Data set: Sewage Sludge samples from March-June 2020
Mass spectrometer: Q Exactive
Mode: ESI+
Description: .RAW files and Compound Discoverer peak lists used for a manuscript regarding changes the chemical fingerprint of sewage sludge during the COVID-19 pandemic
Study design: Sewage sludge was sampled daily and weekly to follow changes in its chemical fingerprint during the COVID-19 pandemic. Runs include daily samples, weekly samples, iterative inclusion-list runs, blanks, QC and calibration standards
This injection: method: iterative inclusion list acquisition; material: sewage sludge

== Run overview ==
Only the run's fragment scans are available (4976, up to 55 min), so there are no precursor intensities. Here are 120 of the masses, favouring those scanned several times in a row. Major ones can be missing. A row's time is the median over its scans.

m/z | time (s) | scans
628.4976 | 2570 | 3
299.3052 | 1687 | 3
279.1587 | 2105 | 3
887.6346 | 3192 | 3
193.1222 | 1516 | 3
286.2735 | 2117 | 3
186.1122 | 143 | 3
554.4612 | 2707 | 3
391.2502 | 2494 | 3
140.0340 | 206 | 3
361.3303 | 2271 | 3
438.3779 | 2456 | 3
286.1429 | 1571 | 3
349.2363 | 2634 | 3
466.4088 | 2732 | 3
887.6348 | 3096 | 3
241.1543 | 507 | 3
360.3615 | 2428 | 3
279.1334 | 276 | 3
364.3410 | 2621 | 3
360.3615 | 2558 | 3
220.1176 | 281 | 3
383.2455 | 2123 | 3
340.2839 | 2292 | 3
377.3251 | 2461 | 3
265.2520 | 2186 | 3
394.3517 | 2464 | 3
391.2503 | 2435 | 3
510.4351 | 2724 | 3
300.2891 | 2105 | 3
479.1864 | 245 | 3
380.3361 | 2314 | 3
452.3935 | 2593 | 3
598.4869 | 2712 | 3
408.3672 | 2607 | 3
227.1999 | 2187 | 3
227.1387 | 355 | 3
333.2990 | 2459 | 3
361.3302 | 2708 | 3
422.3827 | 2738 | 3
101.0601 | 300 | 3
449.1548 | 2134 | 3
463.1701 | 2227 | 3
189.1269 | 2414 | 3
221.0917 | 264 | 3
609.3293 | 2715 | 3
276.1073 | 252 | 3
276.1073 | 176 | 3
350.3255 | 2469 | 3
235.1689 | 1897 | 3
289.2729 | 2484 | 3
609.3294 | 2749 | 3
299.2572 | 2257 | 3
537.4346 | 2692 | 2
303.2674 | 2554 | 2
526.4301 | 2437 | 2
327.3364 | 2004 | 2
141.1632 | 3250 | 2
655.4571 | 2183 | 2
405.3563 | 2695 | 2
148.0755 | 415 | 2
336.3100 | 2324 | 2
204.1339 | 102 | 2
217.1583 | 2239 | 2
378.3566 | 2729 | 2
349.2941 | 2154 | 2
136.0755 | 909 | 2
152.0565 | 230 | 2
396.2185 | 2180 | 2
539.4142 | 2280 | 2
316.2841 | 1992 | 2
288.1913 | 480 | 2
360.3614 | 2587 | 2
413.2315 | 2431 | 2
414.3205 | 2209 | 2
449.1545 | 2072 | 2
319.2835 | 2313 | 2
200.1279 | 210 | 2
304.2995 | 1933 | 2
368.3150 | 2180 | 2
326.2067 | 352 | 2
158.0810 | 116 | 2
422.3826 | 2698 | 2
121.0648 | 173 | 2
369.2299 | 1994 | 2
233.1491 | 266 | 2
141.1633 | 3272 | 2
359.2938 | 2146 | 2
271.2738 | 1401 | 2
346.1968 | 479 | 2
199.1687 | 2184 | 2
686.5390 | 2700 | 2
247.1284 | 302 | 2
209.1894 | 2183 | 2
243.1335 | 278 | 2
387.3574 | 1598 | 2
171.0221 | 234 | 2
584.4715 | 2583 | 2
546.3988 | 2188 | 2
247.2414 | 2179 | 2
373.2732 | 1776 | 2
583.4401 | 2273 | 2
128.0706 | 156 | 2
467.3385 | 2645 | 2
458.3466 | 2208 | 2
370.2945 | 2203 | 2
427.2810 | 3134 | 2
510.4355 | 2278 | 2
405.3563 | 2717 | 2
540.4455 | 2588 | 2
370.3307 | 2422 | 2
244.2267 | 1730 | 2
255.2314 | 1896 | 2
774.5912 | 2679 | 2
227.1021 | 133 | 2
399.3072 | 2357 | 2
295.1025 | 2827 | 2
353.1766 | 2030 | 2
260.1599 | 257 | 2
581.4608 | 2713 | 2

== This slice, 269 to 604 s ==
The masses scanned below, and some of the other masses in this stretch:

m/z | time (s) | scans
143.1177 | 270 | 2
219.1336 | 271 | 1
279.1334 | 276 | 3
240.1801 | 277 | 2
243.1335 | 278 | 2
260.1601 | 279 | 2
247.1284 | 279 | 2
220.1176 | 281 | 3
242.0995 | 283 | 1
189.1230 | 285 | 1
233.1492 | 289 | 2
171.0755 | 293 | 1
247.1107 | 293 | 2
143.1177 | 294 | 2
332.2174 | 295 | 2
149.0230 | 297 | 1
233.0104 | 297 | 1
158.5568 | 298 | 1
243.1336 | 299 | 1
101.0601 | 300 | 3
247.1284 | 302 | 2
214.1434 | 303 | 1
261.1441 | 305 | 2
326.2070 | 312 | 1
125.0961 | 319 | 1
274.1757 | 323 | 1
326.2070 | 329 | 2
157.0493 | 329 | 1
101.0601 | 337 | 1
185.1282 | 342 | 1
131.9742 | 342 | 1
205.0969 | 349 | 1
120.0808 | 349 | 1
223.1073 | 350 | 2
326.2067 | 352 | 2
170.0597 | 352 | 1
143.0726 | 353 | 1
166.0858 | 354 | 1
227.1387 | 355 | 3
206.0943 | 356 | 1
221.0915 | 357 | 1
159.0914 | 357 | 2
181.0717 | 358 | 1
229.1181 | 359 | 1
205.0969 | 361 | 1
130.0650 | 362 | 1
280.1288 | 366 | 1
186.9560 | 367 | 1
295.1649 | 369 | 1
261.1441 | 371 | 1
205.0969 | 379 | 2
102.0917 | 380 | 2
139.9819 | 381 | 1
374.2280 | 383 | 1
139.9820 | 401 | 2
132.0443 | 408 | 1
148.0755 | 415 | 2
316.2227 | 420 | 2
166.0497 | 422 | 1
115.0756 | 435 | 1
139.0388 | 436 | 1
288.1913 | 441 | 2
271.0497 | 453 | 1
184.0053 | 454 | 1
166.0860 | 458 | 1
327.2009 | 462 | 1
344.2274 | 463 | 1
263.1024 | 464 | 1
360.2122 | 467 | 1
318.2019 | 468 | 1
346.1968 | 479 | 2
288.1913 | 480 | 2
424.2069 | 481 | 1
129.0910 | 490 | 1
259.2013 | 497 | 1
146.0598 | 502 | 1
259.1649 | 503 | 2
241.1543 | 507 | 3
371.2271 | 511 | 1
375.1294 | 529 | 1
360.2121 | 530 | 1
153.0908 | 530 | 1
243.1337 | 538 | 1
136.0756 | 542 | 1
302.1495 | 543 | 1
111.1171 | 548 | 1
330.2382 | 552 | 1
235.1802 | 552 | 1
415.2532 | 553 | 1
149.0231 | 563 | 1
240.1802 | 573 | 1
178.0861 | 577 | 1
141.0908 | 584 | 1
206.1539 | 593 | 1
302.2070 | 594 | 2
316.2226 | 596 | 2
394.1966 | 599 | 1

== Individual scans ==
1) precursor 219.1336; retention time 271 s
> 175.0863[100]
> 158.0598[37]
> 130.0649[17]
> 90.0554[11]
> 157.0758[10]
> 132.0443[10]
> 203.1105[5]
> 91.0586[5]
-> Ion formula C9H19N2O4+; adduct and structure open. This scan alone may not settle the call. Much of the strong signal is not assigned to this ion.

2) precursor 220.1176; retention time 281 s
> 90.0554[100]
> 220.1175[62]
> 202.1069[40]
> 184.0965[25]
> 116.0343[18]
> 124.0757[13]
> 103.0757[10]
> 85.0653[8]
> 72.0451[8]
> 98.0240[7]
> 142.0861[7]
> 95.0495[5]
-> pantothenic acid, C9H17NO5, [M+H]+, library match (level 2). SMILES CC(C)(CO)C(O)C(=O)NCCC(=O)O

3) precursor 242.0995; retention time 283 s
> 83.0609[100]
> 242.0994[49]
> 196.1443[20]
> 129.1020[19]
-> Elutes with scan 2, and the two masses fit one molecule, C9H17NO5, as [M+H]+ there and [M+Na]+ here. The ion is then C9H17NNaO5+.

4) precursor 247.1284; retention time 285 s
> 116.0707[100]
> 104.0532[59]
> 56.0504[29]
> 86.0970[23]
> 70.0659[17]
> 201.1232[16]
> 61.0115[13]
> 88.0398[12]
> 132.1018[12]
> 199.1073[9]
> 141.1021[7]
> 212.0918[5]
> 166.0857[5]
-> Losses from the precursor: CH2O2 to 201.1232. [M+H]+ of C10H18N2O5; a weak lead is Asp-Ile, CCC(C)C(NC(=O)C(N)CC(=O)O)C(=O)O or something close to it. Class: Carboxylic acids and derivatives.

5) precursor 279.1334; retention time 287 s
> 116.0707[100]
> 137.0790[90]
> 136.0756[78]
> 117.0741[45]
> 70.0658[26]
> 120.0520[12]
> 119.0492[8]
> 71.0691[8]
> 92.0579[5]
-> [M+H]+ of C14H18N2O4; a weak lead is tyrosyl-proline, NC(Cc1ccc(O)cc1)C(=O)N1CCCC1C(=O)O or something close to it. Class: Carboxylic acids and derivatives. This scan alone may not settle the call.

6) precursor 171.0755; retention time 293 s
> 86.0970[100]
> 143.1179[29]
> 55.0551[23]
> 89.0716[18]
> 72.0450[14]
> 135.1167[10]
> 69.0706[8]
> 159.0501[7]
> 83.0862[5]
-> Ion formula probably C7H11N2O3+. Another ion of the same compound would help confirm this. Much of the strong signal is not assigned to this ion.

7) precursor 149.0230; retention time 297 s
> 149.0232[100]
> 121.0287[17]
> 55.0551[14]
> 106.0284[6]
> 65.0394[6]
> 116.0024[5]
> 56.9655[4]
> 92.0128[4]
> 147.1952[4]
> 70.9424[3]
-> Losses from the precursor: CO to 121.0287. Ion formula C8H5O3+; adduct and structure open.

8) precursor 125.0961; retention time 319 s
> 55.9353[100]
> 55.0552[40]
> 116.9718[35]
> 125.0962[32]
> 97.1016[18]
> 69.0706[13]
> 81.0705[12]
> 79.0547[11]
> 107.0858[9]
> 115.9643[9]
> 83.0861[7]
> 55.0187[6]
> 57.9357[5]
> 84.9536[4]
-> Losses from the precursor: CO to 97.1016, C2H6O to 79.0547. Ion formula probably C8H13O+. Another ion of the same compound would help confirm this. Much of the strong signal is not assigned to this ion.

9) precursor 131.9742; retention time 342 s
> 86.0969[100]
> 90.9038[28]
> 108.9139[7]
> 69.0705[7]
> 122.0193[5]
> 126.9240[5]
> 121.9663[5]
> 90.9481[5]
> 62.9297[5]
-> Unassigned.

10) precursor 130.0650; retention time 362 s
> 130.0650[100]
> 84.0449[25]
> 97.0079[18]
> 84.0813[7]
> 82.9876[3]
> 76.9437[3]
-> Ion formula probably C9H8N+. May be an in-source fragment.

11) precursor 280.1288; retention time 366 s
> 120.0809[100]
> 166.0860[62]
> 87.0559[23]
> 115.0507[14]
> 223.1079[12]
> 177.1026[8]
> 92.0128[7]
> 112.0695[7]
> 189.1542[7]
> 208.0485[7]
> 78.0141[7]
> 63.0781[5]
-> Likely Gly-Gly-Phe, NCC(=O)NCC(=O)NC(Cc1ccccc1)C(=O)O or a close isomer (C13H17N3O4, [M+H]+).

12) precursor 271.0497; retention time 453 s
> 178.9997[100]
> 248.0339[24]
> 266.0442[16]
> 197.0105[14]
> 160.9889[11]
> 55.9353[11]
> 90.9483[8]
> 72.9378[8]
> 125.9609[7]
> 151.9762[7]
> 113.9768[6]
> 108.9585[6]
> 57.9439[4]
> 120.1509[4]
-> Probably not a sample metabolite as such: iron adduct ion, FeC10H17NO4+.

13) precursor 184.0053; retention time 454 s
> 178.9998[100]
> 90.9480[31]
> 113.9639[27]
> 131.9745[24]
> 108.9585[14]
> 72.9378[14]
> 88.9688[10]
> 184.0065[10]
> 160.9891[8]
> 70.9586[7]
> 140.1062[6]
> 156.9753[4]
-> Likely inorganic or metal-containing ion.

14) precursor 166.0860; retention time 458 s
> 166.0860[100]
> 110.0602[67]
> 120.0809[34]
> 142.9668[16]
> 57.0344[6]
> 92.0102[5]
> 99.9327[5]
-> Losses from the precursor: CH2O2 to 120.0809. [M+H]+ of C9H11NO2; best candidate, uncertain: parapropamol, CCC(=O)Nc1ccc(O)cc1.
Candidates for C9H11NO2 [M+H]+, with the chance of each:
  parapropamol, CCC(=O)Nc1ccc(O)cc1 (0.62)
  other (0.38)

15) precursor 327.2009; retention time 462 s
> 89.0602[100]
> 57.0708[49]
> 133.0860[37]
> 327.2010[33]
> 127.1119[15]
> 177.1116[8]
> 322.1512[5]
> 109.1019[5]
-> heptaethylene glycol, OCCOCCOCCOCCOCCOCCOCCO; C14H30O8, [M+H]+. No standard was run. Class: Organooxygen compounds.
Candidates for C14H30O8 [M+H]+, with the chance of each:
  heptaethylene glycol, OCCOCCOCCOCCOCCOCCOCCO (0.94)
  other (0.06)

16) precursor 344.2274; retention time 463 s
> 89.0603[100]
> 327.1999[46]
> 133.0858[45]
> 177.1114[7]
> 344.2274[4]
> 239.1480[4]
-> Appears at about the same time as scan 15, and the two masses fit one molecule, C14H30O8, as [M+H]+ there and [M+NH4]+ here. [M+NH4]+ of C14H30O8; best candidate, uncertain: heptaethylene glycol, OCCOCCOCCOCCOCCOCCOCCO. Another ion of the same compound would help confirm this.

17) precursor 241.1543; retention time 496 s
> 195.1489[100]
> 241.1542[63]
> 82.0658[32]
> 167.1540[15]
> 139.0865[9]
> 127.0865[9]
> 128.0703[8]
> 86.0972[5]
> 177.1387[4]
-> Likely formula C12H20N2O3 ([M+H]+, ion C12H21N2O3+). Class: Carboxylic acids and derivatives.
Candidates for C12H20N2O3 [M+H]+, with the chance of each:
  CCC(C)C(NC(=O)C1=NCCCC1)C(=O)O (in silico) (0.13)
  CC(C)CC(NC(=O)C1=NCCCC1)C(=O)O (in silico) (0.05)
  CCC(C)C(NC(=O)C(C)=C1CNC1)C(=O)O (0.03)
  other (0.79)

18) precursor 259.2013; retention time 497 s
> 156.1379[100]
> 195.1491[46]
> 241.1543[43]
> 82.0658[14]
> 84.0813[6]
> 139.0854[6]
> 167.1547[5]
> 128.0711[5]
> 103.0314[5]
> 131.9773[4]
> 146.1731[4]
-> Small ions: 167.1547 C10H19N2+, 128.0711 C6H10NO2+, 84.0813 C5H10N+, 82.0658 C5H8N+.

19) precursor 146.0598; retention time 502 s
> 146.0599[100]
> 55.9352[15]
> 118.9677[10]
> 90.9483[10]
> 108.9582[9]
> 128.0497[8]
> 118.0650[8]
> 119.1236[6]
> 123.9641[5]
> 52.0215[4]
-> Losses from the precursor: H2O to 128.0497, CO to 118.0650. Ion formula C9H8NO+; adduct and structure open.

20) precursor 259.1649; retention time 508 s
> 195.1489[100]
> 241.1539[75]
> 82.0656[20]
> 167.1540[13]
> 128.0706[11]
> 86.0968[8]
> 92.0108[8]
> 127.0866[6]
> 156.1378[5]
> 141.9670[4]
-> Likely formula C12H22N2O4 ([M+H]+, ion C12H23N2O4+). Class: Carboxylic acids and derivatives.

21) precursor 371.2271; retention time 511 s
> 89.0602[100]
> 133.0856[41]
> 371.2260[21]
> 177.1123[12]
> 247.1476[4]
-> Octaethylene glycol, OCCOCCOCCOCCOCCOCCOCCOCCO; C16H34O9, [M+H]+. No standard was run. Class: Organooxygen compounds.
Candidates for C16H34O9 [M+H]+, with the chance of each:
  Octaethylene glycol, OCCOCCOCCOCCOCCOCCOCCOCCO (0.91)
  other (0.09)

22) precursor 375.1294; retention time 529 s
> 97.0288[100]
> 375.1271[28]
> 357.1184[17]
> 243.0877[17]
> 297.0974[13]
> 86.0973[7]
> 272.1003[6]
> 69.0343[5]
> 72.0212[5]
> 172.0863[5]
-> Losses from the precursor: C5H8O4 to 243.0877. [M+H]+ of C17H18N4O6; a weak lead is Vitamin B2 aldehyde, Cc1cc2nc3c(=O)[nH]c(=O)nc-3n(CC(O)C(O)C(O)C=O)c2cc1C or something close to it. Class: Pteridines and derivatives.
Candidates for C17H18N4O6 [M+H]+, with the chance of each:
  Vitamin B2 aldehyde, Cc1cc2nc3c(=O)[nH]c(=O)nc-3n(CC(O)C(O)C(O)C=O)c2cc1C (0.36)
  Cc1cc2nc3c(=O)[nH]c(=O)nc-3n(CC3OC(O)C(O)C3O)c2cc1C (0.32)
  other (0.32)

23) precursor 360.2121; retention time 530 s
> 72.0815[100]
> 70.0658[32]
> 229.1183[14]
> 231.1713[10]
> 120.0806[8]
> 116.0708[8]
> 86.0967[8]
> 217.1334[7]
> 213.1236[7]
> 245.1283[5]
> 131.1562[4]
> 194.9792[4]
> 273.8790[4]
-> Likely formula C16H29N3O6 ([M+H]+, ion C16H30N3O6+).

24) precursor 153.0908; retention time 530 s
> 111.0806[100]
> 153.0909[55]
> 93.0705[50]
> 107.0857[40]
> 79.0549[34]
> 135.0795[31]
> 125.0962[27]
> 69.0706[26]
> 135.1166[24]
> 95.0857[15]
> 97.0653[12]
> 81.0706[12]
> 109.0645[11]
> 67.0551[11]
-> Ion formula C9H13O2+; adduct and structure open.

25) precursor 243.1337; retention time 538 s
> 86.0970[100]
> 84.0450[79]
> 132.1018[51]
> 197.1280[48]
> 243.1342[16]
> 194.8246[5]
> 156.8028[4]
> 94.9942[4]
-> Ion formula C11H19N2O4+; adduct and structure open. Class: Carboxylic acids and derivatives.

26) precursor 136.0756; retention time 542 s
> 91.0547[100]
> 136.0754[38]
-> Ion formula C8H10NO+; adduct and structure open.

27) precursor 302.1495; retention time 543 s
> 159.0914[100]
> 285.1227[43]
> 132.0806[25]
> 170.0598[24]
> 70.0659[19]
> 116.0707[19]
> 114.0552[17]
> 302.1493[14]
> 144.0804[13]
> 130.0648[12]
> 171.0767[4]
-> trp-pro, NC(Cc1c[nH]c2ccccc12)C(=O)N1CCCC1C(=O)O or a close isomer (C16H19N3O3, [M+H]+). Class: Carboxylic acids and derivatives.

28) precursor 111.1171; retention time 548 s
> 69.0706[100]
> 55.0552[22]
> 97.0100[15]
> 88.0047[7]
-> Ion formula C8H15+; adduct and structure open.

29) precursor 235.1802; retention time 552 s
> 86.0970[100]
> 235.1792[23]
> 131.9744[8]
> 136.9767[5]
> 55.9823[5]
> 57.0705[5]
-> Likely formula C14H22N2O ([M+H]+, ion C14H23N2O+).

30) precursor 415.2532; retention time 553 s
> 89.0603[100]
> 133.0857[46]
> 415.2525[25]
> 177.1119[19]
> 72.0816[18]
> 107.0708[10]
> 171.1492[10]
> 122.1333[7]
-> Nonaethylene glycol, OCCOCCOCCOCCOCCOCCOCCOCCOCCO; C18H38O10, [M+H]+. No standard was run.
Candidates for C18H38O10 [M+H]+, with the chance of each:
  Nonaethylene glycol, OCCOCCOCCOCCOCCOCCOCCOCCOCCO (0.90)
  other (0.10)

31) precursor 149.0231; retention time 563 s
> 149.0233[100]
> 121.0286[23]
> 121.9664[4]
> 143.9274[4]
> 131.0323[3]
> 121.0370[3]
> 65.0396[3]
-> Ion formula C8H5O3+; adduct and structure open.

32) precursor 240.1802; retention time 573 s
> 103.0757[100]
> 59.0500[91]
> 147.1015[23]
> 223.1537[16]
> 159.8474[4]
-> Tetraglyme, COCCOCCOCCOCCOC; C10H22O5, [M+NH4]+. No standard was run. Class: Organooxygen compounds.
Candidates for C10H22O5 [M+NH4]+, with the chance of each:
  Tetraglyme, COCCOCCOCCOCCOC (0.98)
  other (0.02)

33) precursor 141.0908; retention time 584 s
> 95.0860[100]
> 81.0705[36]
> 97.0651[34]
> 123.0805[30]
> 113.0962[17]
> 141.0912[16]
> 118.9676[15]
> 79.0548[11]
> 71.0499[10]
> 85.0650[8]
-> Ion formula C8H13O2+; adduct and structure open.

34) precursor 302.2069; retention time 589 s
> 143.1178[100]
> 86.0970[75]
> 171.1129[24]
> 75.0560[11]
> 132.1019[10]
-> Likely formula C14H27N3O4 ([M+H]+, ion C14H28N3O4+).
Candidates for C14H27N3O4 [M+H]+, with the chance of each:
  Gly-Ile-Ile, CCC(C)C(NC(=O)C(NC(=O)CN)C(C)CC)C(=O)O (0.17)
  Gly-Leu-Ile, CCC(C)C(NC(=O)C(CC(C)C)NC(=O)CN)C(=O)O (0.05)
  Gly-Ile-Leu, CCC(C)C(NC(=O)CN)C(=O)NC(CC(C)C)C(=O)O (0.04)
  other (0.74)

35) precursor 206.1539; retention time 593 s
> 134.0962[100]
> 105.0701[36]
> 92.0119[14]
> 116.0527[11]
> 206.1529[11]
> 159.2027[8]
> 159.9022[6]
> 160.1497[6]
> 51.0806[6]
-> Small ions: 134.0962 C9H12N+, 105.0701 C8H9+. Tentative formulas, best first: C13H20NO+, score 0.79.

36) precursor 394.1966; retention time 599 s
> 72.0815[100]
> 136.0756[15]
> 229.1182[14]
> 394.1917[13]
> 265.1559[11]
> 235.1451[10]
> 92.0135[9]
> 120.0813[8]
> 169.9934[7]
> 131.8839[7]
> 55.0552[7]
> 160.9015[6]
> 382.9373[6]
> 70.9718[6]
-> Likely formula C19H27N3O6 ([M+H]+, ion C19H28N3O6+).
Candidates for C19H27N3O6 [M+H]+, with the chance of each:
  Glu-Val-Phe, CC(C)C(NC(=O)C(N)CCC(=O)O)C(=O)NC(Cc1ccccc1)C(=O)O (0.10)
  CC(C)C(NC(=O)CCC(N)C(=O)O)C(=O)NC(Cc1ccccc1)C(=O)O (in silico) (0.10)
  Val-Phe-Glu, CC(C)C(N)C(=O)NC(Cc1ccccc1)C(=O)NC(CCC(=O)O)C(=O)O (0.04)
  Val-Glu-Phe, CC(C)C(N)C(=O)NC(CCC(=O)O)C(=O)NC(Cc1ccccc1)C(=O)O (0.04)
  other (0.72)

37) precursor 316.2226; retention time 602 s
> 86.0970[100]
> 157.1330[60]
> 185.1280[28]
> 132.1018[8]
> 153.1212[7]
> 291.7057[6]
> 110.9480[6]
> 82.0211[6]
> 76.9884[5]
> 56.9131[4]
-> Ion formula probably C15H30N3O4+. This scan alone may not settle the call.
Candidates for C15H29N3O4 [M+H]+, with the chance of each:
  Leu-Ala-Leu, CC(C)CC(N)C(=O)NC(C)C(=O)NC(CC(C)C)C(=O)O (0.18)
  Ile-Ala-Ile, CCC(C)C(N)C(=O)NC(C)C(=O)NC(C(=O)O)C(C)CC (0.08)
  Ala-Ile-Ile, CCC(C)C(NC(=O)C(NC(=O)C(C)N)C(C)CC)C(=O)O (0.07)
  Ala-Leu-Ile, CCC(C)C(NC(=O)C(CC(C)C)NC(=O)C(C)N)C(=O)O (0.06)
  other (0.61)

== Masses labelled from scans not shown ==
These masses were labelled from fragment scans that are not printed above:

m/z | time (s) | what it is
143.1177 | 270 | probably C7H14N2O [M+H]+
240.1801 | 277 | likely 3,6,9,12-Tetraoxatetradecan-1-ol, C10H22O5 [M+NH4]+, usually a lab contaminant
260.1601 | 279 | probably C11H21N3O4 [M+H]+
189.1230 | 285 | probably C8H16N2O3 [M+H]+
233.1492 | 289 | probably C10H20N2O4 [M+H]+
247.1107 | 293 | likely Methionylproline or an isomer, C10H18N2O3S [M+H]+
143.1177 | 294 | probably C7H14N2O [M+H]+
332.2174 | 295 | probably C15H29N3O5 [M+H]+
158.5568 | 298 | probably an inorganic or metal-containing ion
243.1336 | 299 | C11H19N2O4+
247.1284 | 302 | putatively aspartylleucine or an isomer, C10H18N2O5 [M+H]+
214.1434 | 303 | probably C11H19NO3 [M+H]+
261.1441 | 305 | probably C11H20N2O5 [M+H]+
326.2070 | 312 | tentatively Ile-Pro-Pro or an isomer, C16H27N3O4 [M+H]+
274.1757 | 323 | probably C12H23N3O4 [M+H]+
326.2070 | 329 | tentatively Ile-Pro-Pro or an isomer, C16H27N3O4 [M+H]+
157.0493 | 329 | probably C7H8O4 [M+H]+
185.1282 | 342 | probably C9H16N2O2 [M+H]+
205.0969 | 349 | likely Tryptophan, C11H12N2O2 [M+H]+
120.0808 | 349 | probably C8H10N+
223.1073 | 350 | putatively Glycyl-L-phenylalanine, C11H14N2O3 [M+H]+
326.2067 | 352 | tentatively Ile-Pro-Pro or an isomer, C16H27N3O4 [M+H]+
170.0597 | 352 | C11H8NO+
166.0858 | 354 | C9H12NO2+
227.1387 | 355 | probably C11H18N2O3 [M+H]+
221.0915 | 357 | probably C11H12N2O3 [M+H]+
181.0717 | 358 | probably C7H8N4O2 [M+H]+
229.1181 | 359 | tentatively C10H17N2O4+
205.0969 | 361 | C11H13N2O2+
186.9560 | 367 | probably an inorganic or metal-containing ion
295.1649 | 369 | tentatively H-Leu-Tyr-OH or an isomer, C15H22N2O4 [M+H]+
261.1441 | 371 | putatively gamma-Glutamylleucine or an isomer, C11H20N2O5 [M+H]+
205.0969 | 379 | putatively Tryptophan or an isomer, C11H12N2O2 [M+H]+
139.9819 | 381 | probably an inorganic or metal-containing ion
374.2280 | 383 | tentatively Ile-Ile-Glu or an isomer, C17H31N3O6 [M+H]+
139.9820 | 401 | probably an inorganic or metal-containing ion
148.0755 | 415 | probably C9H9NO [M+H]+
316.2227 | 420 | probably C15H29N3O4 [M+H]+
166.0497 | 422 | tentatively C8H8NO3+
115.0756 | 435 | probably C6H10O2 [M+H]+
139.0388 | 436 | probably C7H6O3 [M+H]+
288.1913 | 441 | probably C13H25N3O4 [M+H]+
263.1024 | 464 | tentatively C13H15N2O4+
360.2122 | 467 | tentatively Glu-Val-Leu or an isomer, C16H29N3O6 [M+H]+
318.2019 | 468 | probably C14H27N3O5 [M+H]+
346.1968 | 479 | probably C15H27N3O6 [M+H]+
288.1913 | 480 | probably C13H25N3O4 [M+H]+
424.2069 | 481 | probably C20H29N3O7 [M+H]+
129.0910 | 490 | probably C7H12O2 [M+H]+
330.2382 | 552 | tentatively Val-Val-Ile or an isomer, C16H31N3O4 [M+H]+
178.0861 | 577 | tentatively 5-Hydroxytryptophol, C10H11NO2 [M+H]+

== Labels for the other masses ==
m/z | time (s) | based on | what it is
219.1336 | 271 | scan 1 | probably C9H19N2O4+ (the spectrum may be mixed)
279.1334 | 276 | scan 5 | tentatively tyrosyl-proline or an isomer, C14H18N2O4 [M+H]+
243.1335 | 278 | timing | probably [M+H-NH3]+ of the molecule that gives 260.1601 (C11H21N3O4)
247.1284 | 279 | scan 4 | tentatively Asp-Ile or an isomer, C10H18N2O5 [M+H]+
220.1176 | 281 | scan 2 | putatively pantothenic acid, C9H17NO5 [M+H]+
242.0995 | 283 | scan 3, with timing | probably [M+Na]+ of the molecule that gives 220.1176 (putatively pantothenic acid)
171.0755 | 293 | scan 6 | tentatively C7H11N2O3+ (the spectrum may be mixed)
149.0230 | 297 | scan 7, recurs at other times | probably C8H5O3+ (perhaps background, or a peak's tail)
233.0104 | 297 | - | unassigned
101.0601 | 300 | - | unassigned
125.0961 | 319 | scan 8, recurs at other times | tentatively C8H13O+ (the spectrum may be mixed) (perhaps background, or a peak's tail)
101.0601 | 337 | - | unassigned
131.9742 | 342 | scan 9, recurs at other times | unassigned (perhaps background, or a peak's tail)
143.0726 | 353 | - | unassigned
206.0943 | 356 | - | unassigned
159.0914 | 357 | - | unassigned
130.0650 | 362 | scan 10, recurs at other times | tentatively C9H8N+ (perhaps background, or a peak's tail)
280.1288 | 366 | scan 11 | likely Gly-Gly-Phe or an isomer, C13H17N3O4 [M+H]+
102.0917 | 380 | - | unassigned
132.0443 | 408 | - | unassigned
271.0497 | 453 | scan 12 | probably an iron adduct ion
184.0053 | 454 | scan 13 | probably an inorganic or metal-containing ion
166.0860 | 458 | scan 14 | tentatively parapropamol, C9H11NO2 [M+H]+
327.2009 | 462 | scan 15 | heptaethylene glycol, C14H30O8 [M+H]+, usually a lab contaminant
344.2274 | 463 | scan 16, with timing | probably [M+NH4]+ of the molecule that gives 327.2009 (heptaethylene glycol), usually a lab contaminant
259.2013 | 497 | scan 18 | unassigned
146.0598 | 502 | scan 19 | probably C9H8NO+
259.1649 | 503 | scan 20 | probably C12H22N2O4 [M+H]+
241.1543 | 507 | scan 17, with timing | probably [M+H-H2O]+ of the molecule that gives 259.1649 (C12H22N2O4)
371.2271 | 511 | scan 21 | Octaethylene glycol, C16H34O9 [M+H]+, usually a lab contaminant
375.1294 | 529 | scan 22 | tentatively Vitamin B2 aldehyde or an isomer, C17H18N4O6 [M+H]+
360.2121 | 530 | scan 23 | probably C16H29N3O6 [M+H]+
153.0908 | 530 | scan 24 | C9H13O2+
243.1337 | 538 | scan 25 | C11H19N2O4+
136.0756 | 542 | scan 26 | C8H10NO+
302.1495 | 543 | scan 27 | trp-pro or an isomer, C16H19N3O3 [M+H]+
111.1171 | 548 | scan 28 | C8H15+
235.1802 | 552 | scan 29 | probably C14H22N2O [M+H]+
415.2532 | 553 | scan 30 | Nonaethylene glycol, C18H38O10 [M+H]+, usually a lab contaminant
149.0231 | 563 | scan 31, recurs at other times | C8H5O3+ (perhaps background, or a peak's tail)
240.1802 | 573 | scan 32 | Tetraglyme, C10H22O5 [M+NH4]+, usually a lab contaminant
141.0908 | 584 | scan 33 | C8H13O2+
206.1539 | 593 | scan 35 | unassigned
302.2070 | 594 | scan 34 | probably C14H27N3O4 [M+H]+
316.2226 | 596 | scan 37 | tentatively C15H30N3O4+
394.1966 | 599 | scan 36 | probably C19H27N3O6 [M+H]+

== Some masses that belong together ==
- At 279 s, 2 masses probably come from one molecule, C11H21N3O4: 260.1601 [M+H]+ and 243.1335 [M+H-NH3]+.
- At 281 s, 2 masses probably come from one molecule, putatively pantothenic acid (C9H17NO5): 220.1176 [M+H]+ and 242.0995 [M+Na]+.
- At 462 s, 2 masses probably come from one molecule, heptaethylene glycol (C14H30O8), usually a lab contaminant: 327.2009 [M+H]+ and 344.2274 [M+NH4]+.
- At 503 s, 2 masses probably come from one molecule, C12H22N2O4: 259.1649 [M+H]+ and 241.1543 [M+H-H2O]+.